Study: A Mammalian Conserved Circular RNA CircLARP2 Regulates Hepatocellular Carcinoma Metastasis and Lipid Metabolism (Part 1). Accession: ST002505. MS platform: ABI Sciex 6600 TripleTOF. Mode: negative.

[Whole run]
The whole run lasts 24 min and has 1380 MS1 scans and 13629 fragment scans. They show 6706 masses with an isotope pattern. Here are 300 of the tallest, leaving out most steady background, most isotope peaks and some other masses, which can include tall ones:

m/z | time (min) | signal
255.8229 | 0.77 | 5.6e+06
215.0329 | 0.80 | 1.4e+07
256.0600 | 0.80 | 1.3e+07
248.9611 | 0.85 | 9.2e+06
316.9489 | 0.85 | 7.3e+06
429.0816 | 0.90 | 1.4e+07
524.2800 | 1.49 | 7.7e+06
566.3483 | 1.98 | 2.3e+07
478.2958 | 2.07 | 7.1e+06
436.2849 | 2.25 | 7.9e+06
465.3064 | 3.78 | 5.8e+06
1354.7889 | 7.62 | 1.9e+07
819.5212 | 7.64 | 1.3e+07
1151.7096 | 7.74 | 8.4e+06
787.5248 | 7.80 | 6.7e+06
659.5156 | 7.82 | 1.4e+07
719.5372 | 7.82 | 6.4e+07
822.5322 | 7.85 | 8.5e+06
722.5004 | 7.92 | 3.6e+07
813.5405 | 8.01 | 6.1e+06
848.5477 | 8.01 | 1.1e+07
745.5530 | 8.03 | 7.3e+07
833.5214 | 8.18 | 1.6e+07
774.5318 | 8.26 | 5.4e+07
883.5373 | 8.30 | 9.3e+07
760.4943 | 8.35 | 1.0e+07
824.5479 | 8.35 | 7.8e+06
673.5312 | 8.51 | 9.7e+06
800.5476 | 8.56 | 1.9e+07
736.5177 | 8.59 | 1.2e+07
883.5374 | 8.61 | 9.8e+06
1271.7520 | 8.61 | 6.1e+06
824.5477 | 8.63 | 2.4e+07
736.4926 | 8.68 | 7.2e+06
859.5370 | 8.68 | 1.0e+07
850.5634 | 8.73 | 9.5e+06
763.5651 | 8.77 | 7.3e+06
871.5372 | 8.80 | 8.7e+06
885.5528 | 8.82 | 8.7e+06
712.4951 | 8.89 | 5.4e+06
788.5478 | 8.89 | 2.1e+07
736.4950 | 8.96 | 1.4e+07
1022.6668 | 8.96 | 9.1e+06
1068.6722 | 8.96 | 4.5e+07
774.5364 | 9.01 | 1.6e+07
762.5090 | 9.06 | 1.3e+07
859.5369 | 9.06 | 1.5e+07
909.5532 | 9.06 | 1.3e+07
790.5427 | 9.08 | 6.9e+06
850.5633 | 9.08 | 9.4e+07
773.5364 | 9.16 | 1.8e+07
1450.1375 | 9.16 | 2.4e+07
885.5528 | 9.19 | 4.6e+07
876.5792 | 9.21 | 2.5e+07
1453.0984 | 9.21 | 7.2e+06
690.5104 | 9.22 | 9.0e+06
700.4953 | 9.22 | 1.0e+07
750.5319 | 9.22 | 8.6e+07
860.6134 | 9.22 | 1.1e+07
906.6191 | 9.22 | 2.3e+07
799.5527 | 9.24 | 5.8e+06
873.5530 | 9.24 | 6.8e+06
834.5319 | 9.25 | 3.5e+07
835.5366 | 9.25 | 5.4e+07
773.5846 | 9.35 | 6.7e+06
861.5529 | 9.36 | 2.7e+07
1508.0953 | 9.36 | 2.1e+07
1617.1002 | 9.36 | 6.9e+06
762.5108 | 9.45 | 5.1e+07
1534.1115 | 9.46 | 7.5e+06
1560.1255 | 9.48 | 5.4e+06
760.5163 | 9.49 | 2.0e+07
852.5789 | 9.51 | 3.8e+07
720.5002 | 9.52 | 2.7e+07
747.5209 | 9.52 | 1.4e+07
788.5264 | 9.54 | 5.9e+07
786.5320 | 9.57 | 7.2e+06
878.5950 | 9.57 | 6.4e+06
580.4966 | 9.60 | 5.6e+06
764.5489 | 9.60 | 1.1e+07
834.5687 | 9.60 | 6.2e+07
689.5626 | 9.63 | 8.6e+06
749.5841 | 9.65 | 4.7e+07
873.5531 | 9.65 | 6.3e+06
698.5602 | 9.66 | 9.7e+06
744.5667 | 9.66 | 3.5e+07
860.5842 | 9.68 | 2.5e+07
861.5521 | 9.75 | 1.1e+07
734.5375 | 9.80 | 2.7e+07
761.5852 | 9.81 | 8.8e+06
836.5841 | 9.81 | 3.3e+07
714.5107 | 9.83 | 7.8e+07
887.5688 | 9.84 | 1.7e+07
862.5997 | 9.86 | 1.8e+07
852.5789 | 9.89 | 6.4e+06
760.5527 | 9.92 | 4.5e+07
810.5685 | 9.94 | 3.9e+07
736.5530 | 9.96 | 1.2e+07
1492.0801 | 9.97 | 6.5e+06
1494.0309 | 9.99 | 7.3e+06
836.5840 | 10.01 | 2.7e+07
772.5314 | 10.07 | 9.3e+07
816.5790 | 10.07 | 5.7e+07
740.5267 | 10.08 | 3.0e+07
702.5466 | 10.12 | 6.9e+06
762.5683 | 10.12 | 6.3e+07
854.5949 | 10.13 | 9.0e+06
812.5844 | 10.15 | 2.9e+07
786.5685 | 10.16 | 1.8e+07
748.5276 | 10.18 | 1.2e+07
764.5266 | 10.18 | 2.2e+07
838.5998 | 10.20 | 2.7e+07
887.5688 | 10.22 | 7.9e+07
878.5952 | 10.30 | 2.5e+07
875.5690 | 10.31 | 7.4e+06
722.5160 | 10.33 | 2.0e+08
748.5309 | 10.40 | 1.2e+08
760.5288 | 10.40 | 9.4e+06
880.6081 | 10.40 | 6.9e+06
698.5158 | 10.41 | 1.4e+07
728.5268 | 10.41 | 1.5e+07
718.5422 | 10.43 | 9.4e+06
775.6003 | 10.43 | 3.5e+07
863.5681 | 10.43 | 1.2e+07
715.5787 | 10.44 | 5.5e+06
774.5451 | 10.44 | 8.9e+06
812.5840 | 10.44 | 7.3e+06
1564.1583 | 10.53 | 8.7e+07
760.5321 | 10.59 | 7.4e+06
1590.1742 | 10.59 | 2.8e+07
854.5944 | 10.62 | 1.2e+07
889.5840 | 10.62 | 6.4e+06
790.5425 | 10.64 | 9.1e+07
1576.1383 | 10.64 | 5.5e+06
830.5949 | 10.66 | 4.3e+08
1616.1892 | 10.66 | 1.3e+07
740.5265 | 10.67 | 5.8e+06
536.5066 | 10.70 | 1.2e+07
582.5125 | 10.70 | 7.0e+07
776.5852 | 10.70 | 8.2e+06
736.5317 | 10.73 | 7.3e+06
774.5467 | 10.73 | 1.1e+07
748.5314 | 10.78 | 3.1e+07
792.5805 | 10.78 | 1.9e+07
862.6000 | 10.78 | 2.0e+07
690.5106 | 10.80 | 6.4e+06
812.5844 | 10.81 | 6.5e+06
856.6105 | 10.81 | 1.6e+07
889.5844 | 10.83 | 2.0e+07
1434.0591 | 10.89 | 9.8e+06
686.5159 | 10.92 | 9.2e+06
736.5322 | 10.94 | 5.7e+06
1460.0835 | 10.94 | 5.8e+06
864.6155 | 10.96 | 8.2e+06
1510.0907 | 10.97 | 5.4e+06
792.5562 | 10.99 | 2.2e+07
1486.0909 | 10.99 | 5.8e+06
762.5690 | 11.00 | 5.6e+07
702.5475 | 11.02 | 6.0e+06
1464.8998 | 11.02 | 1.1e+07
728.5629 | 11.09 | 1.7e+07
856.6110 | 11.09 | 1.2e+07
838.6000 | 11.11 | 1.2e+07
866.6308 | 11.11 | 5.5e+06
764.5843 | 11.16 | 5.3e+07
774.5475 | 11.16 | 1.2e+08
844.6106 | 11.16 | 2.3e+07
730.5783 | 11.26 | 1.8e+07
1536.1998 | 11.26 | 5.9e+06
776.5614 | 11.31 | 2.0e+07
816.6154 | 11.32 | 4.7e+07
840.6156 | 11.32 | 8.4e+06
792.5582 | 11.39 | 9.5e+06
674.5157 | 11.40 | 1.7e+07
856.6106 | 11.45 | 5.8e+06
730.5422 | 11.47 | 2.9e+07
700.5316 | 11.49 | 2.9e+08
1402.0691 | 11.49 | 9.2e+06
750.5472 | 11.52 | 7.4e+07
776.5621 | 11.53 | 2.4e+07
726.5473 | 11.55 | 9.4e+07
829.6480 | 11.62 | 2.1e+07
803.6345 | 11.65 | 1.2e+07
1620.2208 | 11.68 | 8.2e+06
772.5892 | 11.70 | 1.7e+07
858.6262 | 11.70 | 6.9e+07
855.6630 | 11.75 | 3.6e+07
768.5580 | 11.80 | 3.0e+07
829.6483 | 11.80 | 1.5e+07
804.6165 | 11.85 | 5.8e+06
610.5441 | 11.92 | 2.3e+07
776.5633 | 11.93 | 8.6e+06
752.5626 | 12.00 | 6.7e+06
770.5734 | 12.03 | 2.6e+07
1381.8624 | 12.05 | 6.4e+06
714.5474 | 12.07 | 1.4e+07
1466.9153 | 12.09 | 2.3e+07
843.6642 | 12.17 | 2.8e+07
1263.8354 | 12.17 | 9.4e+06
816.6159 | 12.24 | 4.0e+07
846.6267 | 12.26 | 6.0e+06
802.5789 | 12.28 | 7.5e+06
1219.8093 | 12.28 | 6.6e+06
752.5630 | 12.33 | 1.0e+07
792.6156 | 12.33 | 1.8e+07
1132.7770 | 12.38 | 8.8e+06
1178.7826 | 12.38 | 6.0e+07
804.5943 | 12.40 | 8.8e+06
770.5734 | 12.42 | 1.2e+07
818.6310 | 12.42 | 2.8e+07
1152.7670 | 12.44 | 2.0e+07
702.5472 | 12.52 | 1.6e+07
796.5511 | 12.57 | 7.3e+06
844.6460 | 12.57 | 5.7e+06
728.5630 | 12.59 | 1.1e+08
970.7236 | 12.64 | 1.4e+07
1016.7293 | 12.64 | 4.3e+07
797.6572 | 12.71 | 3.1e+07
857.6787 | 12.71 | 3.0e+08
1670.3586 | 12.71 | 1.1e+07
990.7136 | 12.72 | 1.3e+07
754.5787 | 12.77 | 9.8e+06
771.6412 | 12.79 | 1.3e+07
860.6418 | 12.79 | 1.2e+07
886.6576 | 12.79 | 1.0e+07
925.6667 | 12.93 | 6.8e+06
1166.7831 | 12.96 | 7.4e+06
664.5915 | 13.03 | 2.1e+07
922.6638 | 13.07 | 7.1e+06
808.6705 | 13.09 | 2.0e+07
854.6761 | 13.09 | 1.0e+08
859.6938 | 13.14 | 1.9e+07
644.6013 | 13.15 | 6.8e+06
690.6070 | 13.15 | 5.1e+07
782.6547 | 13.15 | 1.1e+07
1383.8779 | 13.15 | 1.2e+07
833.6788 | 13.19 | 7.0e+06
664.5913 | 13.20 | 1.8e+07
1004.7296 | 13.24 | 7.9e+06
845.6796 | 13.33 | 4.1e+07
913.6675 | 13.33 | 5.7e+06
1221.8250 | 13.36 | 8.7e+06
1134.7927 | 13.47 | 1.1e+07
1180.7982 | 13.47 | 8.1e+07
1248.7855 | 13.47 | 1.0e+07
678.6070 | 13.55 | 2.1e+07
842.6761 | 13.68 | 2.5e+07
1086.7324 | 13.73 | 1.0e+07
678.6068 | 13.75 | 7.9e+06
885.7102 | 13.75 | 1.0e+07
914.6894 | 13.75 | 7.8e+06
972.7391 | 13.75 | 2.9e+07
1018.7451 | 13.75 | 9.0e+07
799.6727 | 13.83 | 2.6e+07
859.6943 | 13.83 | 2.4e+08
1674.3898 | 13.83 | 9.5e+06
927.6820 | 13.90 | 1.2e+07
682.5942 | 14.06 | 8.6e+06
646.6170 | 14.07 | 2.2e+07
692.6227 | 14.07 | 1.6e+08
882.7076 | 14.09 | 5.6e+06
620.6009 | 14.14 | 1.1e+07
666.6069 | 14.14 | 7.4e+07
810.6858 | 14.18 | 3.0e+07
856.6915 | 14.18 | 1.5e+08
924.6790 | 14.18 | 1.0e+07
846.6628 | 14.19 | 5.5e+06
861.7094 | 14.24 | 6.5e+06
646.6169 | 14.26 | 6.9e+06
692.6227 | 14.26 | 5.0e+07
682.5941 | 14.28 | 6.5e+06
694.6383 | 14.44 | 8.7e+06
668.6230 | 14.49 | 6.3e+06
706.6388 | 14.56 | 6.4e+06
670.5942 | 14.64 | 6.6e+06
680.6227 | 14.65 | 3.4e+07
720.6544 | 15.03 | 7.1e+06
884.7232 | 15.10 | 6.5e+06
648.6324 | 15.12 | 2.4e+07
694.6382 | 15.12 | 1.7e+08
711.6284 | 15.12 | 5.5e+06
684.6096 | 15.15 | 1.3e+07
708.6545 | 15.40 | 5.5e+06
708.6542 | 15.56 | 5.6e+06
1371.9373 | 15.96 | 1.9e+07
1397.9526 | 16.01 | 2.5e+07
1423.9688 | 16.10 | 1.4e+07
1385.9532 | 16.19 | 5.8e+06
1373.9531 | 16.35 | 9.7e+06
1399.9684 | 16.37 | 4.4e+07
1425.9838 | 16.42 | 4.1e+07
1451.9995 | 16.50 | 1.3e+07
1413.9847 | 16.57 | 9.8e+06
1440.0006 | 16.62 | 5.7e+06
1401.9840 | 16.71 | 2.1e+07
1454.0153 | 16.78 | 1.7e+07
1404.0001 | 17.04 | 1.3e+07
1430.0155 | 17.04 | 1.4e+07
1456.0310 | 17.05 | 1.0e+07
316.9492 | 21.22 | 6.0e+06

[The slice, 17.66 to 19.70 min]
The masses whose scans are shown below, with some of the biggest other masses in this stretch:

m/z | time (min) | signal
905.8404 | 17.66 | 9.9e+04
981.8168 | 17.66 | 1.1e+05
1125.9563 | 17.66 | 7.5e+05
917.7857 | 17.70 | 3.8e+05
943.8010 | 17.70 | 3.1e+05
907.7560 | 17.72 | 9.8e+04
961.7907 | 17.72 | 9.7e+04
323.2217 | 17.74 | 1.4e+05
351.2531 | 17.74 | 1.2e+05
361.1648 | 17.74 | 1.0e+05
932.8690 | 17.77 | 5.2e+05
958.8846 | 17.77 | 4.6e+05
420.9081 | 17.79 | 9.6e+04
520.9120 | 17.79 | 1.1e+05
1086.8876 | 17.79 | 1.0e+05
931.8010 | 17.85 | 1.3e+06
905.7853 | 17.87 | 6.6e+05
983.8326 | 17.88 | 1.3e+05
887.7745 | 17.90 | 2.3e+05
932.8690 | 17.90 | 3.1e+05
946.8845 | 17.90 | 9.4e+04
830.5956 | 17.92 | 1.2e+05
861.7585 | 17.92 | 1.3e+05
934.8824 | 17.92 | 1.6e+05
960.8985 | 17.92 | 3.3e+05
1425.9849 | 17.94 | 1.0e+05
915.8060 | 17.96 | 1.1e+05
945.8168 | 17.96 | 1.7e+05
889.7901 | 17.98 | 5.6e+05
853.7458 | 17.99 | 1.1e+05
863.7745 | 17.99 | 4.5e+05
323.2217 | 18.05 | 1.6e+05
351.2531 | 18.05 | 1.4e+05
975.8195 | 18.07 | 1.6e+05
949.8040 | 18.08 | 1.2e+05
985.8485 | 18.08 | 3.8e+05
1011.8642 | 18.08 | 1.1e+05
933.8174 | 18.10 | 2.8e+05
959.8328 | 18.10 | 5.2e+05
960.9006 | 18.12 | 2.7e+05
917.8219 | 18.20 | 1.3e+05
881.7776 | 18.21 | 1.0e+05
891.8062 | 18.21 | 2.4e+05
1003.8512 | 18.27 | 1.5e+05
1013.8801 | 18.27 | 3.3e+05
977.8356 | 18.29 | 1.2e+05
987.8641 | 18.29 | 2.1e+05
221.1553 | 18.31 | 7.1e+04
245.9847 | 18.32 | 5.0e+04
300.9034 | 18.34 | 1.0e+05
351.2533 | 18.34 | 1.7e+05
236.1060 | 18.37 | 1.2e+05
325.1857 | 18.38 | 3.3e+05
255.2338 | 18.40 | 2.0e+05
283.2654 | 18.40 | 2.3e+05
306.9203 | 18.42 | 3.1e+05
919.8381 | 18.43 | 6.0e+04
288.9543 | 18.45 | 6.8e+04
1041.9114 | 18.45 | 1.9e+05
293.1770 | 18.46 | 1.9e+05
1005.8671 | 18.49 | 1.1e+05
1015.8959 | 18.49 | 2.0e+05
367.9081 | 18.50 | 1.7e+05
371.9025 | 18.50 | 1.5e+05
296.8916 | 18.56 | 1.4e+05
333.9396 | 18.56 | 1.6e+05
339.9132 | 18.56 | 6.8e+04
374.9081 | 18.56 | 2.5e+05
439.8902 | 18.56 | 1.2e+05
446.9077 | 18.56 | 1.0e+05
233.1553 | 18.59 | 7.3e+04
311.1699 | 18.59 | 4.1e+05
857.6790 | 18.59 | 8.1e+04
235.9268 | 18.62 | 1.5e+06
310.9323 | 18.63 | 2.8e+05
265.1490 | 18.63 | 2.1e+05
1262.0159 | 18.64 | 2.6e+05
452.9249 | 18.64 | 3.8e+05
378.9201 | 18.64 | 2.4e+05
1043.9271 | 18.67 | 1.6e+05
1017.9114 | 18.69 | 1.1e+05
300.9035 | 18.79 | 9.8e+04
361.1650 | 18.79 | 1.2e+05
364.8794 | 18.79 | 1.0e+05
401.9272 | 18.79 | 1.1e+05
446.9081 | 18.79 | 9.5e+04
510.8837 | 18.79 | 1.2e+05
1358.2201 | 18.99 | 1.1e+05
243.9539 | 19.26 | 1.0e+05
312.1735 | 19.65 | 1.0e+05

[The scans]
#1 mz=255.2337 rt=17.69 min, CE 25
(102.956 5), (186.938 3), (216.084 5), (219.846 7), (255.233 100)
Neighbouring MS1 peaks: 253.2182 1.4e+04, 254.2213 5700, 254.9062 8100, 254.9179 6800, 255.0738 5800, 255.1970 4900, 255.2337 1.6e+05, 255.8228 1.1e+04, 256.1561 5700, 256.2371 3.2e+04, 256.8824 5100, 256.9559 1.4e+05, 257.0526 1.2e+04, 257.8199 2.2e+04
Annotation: Tentative composition C16H31O2-. May be an in-source fragment.

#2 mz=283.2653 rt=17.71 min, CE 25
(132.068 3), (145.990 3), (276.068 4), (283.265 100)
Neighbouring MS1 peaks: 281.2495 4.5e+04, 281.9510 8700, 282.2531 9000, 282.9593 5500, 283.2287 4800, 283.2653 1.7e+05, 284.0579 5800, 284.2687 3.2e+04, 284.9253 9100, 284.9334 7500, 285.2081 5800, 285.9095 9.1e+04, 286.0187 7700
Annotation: Composition C18H35O2-; not identified further.

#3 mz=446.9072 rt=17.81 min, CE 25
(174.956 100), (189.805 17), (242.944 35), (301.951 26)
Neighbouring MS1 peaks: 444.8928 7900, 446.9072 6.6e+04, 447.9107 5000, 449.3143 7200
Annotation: Likely inorganic or metal-containing ion.

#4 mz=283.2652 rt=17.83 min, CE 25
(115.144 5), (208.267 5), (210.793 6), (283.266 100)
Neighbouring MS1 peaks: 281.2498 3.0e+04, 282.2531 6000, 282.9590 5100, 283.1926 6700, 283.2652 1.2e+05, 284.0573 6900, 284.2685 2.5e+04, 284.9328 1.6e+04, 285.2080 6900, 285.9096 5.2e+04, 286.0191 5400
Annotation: Composition C18H35O2-; not identified further. May be an in-source fragment.

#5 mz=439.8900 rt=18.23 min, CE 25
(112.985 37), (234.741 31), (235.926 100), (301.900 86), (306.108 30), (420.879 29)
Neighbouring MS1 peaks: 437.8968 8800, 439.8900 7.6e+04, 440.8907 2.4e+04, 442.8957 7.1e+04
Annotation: Likely inorganic or metal-containing ion.

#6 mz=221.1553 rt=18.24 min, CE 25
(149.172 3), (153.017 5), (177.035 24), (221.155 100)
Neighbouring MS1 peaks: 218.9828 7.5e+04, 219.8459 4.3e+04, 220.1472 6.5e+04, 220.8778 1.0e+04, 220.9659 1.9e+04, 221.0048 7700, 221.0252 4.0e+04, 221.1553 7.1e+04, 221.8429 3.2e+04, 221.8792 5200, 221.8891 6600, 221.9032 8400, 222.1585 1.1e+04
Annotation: Tentative composition C14H21O2-. The spectrum may be mixed.

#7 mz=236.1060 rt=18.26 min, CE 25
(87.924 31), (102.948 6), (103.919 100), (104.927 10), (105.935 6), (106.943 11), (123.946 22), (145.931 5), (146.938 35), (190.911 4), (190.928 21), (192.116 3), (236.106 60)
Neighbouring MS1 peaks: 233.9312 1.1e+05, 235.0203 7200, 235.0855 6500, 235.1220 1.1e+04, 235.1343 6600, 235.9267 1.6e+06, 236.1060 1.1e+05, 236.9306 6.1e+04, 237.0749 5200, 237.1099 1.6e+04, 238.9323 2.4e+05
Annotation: Likely inorganic or metal-containing ion. The spectrum may be mixed.

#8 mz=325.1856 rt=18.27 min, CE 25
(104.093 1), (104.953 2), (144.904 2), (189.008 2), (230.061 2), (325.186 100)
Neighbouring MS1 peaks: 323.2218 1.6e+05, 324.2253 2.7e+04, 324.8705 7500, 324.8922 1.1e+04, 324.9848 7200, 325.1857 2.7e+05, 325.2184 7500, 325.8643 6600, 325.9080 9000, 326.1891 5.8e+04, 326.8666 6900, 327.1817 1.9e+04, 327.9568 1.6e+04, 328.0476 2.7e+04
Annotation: Tentative composition C18H29O3S-.

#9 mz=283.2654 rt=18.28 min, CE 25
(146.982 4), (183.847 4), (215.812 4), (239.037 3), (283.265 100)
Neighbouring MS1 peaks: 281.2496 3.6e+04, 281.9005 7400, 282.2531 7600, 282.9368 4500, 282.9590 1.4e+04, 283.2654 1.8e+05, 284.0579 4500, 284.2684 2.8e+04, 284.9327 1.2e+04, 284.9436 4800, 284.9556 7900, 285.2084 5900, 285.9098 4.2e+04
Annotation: Composition C18H35O2-; not identified further.

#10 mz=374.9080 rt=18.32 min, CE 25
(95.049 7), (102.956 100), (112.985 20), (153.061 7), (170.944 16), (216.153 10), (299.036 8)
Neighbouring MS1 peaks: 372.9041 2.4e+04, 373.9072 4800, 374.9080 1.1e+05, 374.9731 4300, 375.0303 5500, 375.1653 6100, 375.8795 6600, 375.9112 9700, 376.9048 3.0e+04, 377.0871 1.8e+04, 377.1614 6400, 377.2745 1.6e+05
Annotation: Probably not a sample metabolite as such: salt cluster ion, C5H5O10ClNa5-.

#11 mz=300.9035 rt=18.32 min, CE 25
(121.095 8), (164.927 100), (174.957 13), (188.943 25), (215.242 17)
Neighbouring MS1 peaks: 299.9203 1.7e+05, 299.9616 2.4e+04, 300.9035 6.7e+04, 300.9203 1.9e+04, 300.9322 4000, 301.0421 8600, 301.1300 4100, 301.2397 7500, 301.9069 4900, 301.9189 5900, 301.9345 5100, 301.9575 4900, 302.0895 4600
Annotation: Likely inorganic or metal-containing ion.

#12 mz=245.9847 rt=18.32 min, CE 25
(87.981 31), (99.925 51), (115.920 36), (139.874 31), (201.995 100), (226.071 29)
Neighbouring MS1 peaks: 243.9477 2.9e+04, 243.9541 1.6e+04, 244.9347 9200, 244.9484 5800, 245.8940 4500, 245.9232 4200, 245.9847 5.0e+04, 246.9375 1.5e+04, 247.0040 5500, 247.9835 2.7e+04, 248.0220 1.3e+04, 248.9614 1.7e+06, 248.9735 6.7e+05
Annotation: Likely inorganic or metal-containing ion.

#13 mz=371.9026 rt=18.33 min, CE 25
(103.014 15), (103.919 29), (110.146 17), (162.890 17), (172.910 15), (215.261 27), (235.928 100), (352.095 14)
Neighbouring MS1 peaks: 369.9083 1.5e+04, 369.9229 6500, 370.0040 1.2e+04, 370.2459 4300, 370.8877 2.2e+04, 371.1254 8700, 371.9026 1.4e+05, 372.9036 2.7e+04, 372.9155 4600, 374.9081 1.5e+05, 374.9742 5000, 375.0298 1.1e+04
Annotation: Likely inorganic or metal-containing ion. A better scan would help confirm this.

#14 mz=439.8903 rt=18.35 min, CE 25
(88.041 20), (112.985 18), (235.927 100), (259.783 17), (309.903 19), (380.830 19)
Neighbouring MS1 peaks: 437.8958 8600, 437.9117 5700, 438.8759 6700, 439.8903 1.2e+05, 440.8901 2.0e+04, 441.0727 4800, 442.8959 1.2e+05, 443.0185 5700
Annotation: Likely inorganic or metal-containing ion.

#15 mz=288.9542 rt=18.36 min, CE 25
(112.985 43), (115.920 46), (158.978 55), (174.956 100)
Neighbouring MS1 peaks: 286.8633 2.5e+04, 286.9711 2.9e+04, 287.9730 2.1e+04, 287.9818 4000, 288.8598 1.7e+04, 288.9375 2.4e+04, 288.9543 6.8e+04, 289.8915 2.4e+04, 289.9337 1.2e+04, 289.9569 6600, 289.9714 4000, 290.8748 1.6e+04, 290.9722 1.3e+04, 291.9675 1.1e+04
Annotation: Likely inorganic or metal-containing ion.

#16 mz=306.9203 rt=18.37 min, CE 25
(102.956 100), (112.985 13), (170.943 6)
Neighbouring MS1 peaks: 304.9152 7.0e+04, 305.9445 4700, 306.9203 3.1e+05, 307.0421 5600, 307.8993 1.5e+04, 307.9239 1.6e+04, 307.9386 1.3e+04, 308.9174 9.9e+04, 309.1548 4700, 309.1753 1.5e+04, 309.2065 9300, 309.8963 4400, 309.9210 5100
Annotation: Likely inorganic or metal-containing ion.

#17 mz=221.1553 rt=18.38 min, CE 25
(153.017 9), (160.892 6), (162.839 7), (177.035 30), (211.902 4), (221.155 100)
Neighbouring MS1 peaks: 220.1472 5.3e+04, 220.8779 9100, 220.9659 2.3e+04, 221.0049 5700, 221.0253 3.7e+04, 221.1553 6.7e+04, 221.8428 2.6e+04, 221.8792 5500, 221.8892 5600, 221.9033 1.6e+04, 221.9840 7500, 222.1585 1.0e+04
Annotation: Composition C14H21O2-; not identified further. May be an in-source fragment. The spectrum may be mixed.

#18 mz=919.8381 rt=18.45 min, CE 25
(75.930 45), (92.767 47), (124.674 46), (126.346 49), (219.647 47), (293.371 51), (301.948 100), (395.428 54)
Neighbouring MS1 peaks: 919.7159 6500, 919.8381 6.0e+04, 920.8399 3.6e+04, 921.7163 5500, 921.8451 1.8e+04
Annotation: Tentative composition C58H111O7-. Much of the strong signal is not assigned to this ion.

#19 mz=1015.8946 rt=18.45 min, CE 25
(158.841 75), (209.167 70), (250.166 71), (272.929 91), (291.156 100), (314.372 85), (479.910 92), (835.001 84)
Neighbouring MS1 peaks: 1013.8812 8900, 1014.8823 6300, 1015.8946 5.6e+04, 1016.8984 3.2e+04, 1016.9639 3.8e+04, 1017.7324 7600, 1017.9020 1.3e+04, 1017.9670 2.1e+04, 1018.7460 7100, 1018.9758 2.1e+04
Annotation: Tentative composition C64H119O8-. Much of the strong signal is not assigned to this ion.

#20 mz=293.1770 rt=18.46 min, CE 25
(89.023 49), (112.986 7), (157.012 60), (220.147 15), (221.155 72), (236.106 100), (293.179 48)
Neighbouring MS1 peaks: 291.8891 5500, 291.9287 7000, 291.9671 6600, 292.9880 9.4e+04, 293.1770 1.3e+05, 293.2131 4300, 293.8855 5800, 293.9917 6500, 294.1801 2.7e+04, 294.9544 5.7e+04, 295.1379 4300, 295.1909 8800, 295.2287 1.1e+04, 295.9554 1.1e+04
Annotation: Ion C17H25O4-, likely [M-H]- of C17H26O4; structure open.
Peak assignments:
293.179: C17H25O4- (precursor)
236.106: C13H16O4-•
221.155: C14H21O2- (loss of C3H4O2)
220.147: C14H20O2-•

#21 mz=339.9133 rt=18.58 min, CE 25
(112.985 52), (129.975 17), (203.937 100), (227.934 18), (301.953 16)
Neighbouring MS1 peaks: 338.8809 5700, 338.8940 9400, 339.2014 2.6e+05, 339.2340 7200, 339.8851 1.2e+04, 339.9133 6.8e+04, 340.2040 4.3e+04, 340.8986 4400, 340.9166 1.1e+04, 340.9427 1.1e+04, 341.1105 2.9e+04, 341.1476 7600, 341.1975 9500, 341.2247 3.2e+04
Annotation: Likely inorganic or metal-containing ion.

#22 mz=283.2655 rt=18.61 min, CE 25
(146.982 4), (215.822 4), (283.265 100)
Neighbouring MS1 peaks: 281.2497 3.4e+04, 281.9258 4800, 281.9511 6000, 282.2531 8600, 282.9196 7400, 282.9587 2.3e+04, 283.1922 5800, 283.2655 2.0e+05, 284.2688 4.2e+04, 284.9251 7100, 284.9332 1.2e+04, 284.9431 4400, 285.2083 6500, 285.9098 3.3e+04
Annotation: Composition C18H35O2-; not identified further. A better scan would help confirm this.

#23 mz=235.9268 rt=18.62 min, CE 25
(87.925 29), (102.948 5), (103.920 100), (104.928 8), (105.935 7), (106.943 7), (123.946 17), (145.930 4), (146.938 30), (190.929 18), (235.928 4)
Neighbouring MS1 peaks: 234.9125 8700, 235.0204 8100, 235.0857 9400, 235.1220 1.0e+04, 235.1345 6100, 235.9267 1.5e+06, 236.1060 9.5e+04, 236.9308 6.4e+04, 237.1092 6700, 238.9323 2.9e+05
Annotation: Likely inorganic or metal-containing ion.

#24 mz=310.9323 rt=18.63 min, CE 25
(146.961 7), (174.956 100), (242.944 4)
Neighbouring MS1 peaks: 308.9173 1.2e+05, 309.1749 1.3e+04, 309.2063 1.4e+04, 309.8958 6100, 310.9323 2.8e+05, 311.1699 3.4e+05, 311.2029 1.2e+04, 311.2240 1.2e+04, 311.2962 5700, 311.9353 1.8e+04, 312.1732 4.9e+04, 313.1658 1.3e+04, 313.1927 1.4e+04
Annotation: Likely inorganic or metal-containing ion. The spectrum may be mixed.

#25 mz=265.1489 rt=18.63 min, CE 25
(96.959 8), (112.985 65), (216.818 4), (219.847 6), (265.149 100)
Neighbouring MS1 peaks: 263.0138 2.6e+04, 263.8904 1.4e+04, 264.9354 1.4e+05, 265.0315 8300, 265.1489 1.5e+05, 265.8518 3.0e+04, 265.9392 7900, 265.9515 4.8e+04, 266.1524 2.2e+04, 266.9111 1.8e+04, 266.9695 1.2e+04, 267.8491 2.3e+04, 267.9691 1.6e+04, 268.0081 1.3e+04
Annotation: Tentative composition C12H25O4S-.

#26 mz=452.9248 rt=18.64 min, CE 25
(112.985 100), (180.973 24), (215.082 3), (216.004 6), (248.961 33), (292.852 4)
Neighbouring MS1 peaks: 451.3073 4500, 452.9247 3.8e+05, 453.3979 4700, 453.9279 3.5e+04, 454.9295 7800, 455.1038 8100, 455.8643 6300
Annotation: Likely inorganic or metal-containing ion.

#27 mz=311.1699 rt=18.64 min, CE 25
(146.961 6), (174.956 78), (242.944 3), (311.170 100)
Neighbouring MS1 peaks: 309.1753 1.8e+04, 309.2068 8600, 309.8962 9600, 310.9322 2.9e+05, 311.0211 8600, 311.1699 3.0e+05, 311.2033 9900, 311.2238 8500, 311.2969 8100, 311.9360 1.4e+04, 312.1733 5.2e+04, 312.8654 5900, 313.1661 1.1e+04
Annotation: Tentative composition C17H27O3S-. The call may need more than this one scan. The spectrum may be mixed.

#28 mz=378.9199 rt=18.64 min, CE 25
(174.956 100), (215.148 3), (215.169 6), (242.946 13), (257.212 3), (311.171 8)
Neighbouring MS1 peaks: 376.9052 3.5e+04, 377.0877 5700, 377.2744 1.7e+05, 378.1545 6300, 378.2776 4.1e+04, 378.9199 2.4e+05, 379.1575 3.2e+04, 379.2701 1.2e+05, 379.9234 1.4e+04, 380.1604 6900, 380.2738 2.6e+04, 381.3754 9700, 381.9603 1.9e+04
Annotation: Likely inorganic or metal-containing ion. A better scan would help confirm this.

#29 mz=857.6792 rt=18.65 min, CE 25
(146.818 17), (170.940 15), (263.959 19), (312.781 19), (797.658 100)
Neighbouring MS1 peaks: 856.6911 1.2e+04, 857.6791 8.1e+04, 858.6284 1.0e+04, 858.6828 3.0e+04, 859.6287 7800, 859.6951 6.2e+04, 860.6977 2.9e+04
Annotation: Probably SM 41:2;O2, C46H91N2O6P, as [M+CH3COO]-.
Peak assignments:
797.658: C46H90N2O6P- (loss of C2H4O2)

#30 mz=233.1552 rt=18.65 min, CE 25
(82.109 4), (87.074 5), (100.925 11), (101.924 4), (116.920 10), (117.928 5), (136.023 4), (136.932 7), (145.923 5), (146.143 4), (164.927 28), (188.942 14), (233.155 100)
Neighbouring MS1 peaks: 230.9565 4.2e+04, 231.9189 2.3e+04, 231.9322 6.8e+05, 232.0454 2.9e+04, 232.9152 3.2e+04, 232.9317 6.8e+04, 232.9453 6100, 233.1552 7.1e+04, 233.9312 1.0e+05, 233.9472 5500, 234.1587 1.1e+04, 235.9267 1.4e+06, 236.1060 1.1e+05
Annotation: Likely inorganic or metal-containing ion. A better scan would help confirm this. The spectrum may be mixed.

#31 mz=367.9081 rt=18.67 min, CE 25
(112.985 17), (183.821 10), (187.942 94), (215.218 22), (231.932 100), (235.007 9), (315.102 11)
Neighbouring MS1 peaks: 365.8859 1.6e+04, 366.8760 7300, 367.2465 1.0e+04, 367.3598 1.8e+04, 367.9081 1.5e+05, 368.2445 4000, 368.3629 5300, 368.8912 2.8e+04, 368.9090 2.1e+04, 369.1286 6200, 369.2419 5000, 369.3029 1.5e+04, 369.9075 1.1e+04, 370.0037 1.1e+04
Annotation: Likely inorganic or metal-containing ion.

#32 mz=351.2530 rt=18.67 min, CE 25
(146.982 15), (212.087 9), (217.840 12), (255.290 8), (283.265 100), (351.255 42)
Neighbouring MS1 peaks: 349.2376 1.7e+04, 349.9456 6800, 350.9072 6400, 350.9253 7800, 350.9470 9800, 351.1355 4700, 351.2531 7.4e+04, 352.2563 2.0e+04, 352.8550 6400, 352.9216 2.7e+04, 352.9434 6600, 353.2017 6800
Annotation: Tentative composition C19H36NaO4-. Another ion of the same compound would help confirm this.
Peak assignments:
351.255: C19H36NaO4- (precursor)
283.265: C18H35O2- (loss of CHNaO2)

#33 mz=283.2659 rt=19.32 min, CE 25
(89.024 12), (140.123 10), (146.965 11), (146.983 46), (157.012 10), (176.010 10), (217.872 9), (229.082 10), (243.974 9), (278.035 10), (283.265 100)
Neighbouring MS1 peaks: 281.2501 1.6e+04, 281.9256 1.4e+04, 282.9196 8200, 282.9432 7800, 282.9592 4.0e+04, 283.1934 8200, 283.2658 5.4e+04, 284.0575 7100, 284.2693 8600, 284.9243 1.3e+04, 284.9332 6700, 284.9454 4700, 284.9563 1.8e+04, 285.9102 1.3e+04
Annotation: Tentative composition C18H35O2-. A better scan would help confirm this. The spectrum may be mixed.

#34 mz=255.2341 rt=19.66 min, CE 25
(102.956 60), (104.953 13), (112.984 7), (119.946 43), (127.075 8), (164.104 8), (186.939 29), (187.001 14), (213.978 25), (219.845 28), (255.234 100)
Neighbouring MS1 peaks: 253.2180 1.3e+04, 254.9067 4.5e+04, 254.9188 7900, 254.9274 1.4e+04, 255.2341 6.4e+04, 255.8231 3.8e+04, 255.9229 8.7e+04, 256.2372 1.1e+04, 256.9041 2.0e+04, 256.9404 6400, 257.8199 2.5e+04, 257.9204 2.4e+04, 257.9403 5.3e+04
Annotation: Composition C16H31O2-; not identified further. Much of the strong signal is not assigned to this ion. The spectrum may be mixed.

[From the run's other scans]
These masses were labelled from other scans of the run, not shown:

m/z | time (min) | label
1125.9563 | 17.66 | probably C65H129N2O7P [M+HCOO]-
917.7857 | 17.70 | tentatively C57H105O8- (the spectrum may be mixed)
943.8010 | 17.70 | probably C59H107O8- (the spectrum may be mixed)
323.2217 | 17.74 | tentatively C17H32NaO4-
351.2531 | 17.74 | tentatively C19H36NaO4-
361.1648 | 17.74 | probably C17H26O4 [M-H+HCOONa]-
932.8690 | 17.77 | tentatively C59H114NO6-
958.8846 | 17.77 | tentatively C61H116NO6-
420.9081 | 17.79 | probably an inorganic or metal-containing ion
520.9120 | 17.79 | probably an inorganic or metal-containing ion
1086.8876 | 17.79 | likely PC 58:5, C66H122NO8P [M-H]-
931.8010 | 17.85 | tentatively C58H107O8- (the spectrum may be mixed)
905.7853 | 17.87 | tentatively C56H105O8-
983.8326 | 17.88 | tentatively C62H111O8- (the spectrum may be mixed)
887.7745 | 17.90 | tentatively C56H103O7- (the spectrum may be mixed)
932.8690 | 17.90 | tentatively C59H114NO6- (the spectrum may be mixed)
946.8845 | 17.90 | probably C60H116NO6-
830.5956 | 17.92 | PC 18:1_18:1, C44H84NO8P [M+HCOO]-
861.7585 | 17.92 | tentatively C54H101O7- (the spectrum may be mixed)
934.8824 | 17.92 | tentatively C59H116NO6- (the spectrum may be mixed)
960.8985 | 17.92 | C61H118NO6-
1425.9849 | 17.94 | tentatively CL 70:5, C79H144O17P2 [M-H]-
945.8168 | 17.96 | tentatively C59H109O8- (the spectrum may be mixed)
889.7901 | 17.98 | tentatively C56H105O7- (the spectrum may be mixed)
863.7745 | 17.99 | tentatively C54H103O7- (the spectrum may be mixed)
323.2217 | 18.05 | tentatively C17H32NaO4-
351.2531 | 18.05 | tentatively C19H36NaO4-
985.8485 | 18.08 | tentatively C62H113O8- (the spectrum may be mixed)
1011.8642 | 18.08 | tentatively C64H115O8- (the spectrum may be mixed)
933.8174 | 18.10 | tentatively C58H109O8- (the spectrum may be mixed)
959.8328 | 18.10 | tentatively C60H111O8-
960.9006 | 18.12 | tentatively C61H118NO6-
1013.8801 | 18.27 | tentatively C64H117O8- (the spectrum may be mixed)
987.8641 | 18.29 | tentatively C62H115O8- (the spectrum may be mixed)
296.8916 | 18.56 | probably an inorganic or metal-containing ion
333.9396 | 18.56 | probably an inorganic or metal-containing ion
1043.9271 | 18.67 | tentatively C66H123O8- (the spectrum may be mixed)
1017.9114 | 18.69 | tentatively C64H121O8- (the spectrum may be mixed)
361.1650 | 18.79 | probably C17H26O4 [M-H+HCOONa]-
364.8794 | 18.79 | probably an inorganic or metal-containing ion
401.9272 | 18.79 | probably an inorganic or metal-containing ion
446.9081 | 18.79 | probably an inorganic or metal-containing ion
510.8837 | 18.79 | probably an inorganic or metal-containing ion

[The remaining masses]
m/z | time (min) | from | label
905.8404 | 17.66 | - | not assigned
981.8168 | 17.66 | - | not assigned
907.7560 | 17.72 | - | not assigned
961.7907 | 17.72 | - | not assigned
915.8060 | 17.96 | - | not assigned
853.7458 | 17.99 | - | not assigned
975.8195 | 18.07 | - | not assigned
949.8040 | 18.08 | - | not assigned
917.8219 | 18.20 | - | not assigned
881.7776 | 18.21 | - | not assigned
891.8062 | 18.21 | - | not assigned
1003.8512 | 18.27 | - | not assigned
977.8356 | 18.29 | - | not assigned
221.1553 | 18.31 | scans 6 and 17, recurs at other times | tentatively C14H21O2- (the spectrum may be mixed) (perhaps background, or a peak's tail)
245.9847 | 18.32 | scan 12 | probably an inorganic or metal-containing ion
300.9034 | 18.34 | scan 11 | probably an inorganic or metal-containing ion
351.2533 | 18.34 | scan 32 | tentatively C19H36NaO4-
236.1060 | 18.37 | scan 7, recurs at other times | probably an inorganic or metal-containing ion (perhaps background, or a peak's tail)
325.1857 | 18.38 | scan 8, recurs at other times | tentatively C18H29O3S- (perhaps background, or a peak's tail)
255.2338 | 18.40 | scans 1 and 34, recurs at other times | tentatively C16H31O2- (perhaps background, or a peak's tail)
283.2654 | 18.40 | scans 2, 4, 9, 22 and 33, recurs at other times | probably C18H35O2- (perhaps background, or a peak's tail)
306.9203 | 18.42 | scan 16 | probably an inorganic or metal-containing ion
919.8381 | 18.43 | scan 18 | tentatively C58H111O7- (the spectrum may be mixed)
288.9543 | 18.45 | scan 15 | probably an inorganic or metal-containing ion
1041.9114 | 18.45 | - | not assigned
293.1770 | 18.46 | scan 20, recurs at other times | probably C17H26O4 [M-H]- (perhaps background, or a peak's tail)
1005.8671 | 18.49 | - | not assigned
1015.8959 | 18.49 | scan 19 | tentatively C64H119O8- (the spectrum may be mixed)
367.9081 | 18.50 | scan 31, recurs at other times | probably an inorganic or metal-containing ion (perhaps background, or a peak's tail)
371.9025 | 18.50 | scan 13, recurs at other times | probably an inorganic or metal-containing ion (perhaps background, or a peak's tail)
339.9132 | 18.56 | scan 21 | probably an inorganic or metal-containing ion
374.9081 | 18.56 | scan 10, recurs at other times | probably a salt cluster ion (perhaps background, or a peak's tail)
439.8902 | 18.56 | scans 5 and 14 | probably an inorganic or metal-containing ion
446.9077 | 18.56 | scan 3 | probably an inorganic or metal-containing ion
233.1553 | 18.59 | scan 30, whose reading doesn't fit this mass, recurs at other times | not assigned (perhaps background, or a peak's tail)
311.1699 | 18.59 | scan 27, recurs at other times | tentatively C17H27O3S- (the spectrum may be mixed) (perhaps background, or a peak's tail)
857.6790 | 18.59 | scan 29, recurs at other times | likely SM 41:2;O2, C46H91N2O6P [M+CH3COO]- (perhaps background, or a peak's tail)
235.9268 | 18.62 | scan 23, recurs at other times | probably an inorganic or metal-containing ion (perhaps background, or a peak's tail)
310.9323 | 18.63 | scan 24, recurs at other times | probably an inorganic or metal-containing ion (perhaps background, or a peak's tail)
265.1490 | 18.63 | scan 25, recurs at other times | tentatively C12H25O4S- (perhaps background, or a peak's tail)
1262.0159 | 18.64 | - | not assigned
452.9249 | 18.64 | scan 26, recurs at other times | probably an inorganic or metal-containing ion (perhaps background, or a peak's tail)
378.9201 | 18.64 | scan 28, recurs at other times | probably an inorganic or metal-containing ion (perhaps background, or a peak's tail)
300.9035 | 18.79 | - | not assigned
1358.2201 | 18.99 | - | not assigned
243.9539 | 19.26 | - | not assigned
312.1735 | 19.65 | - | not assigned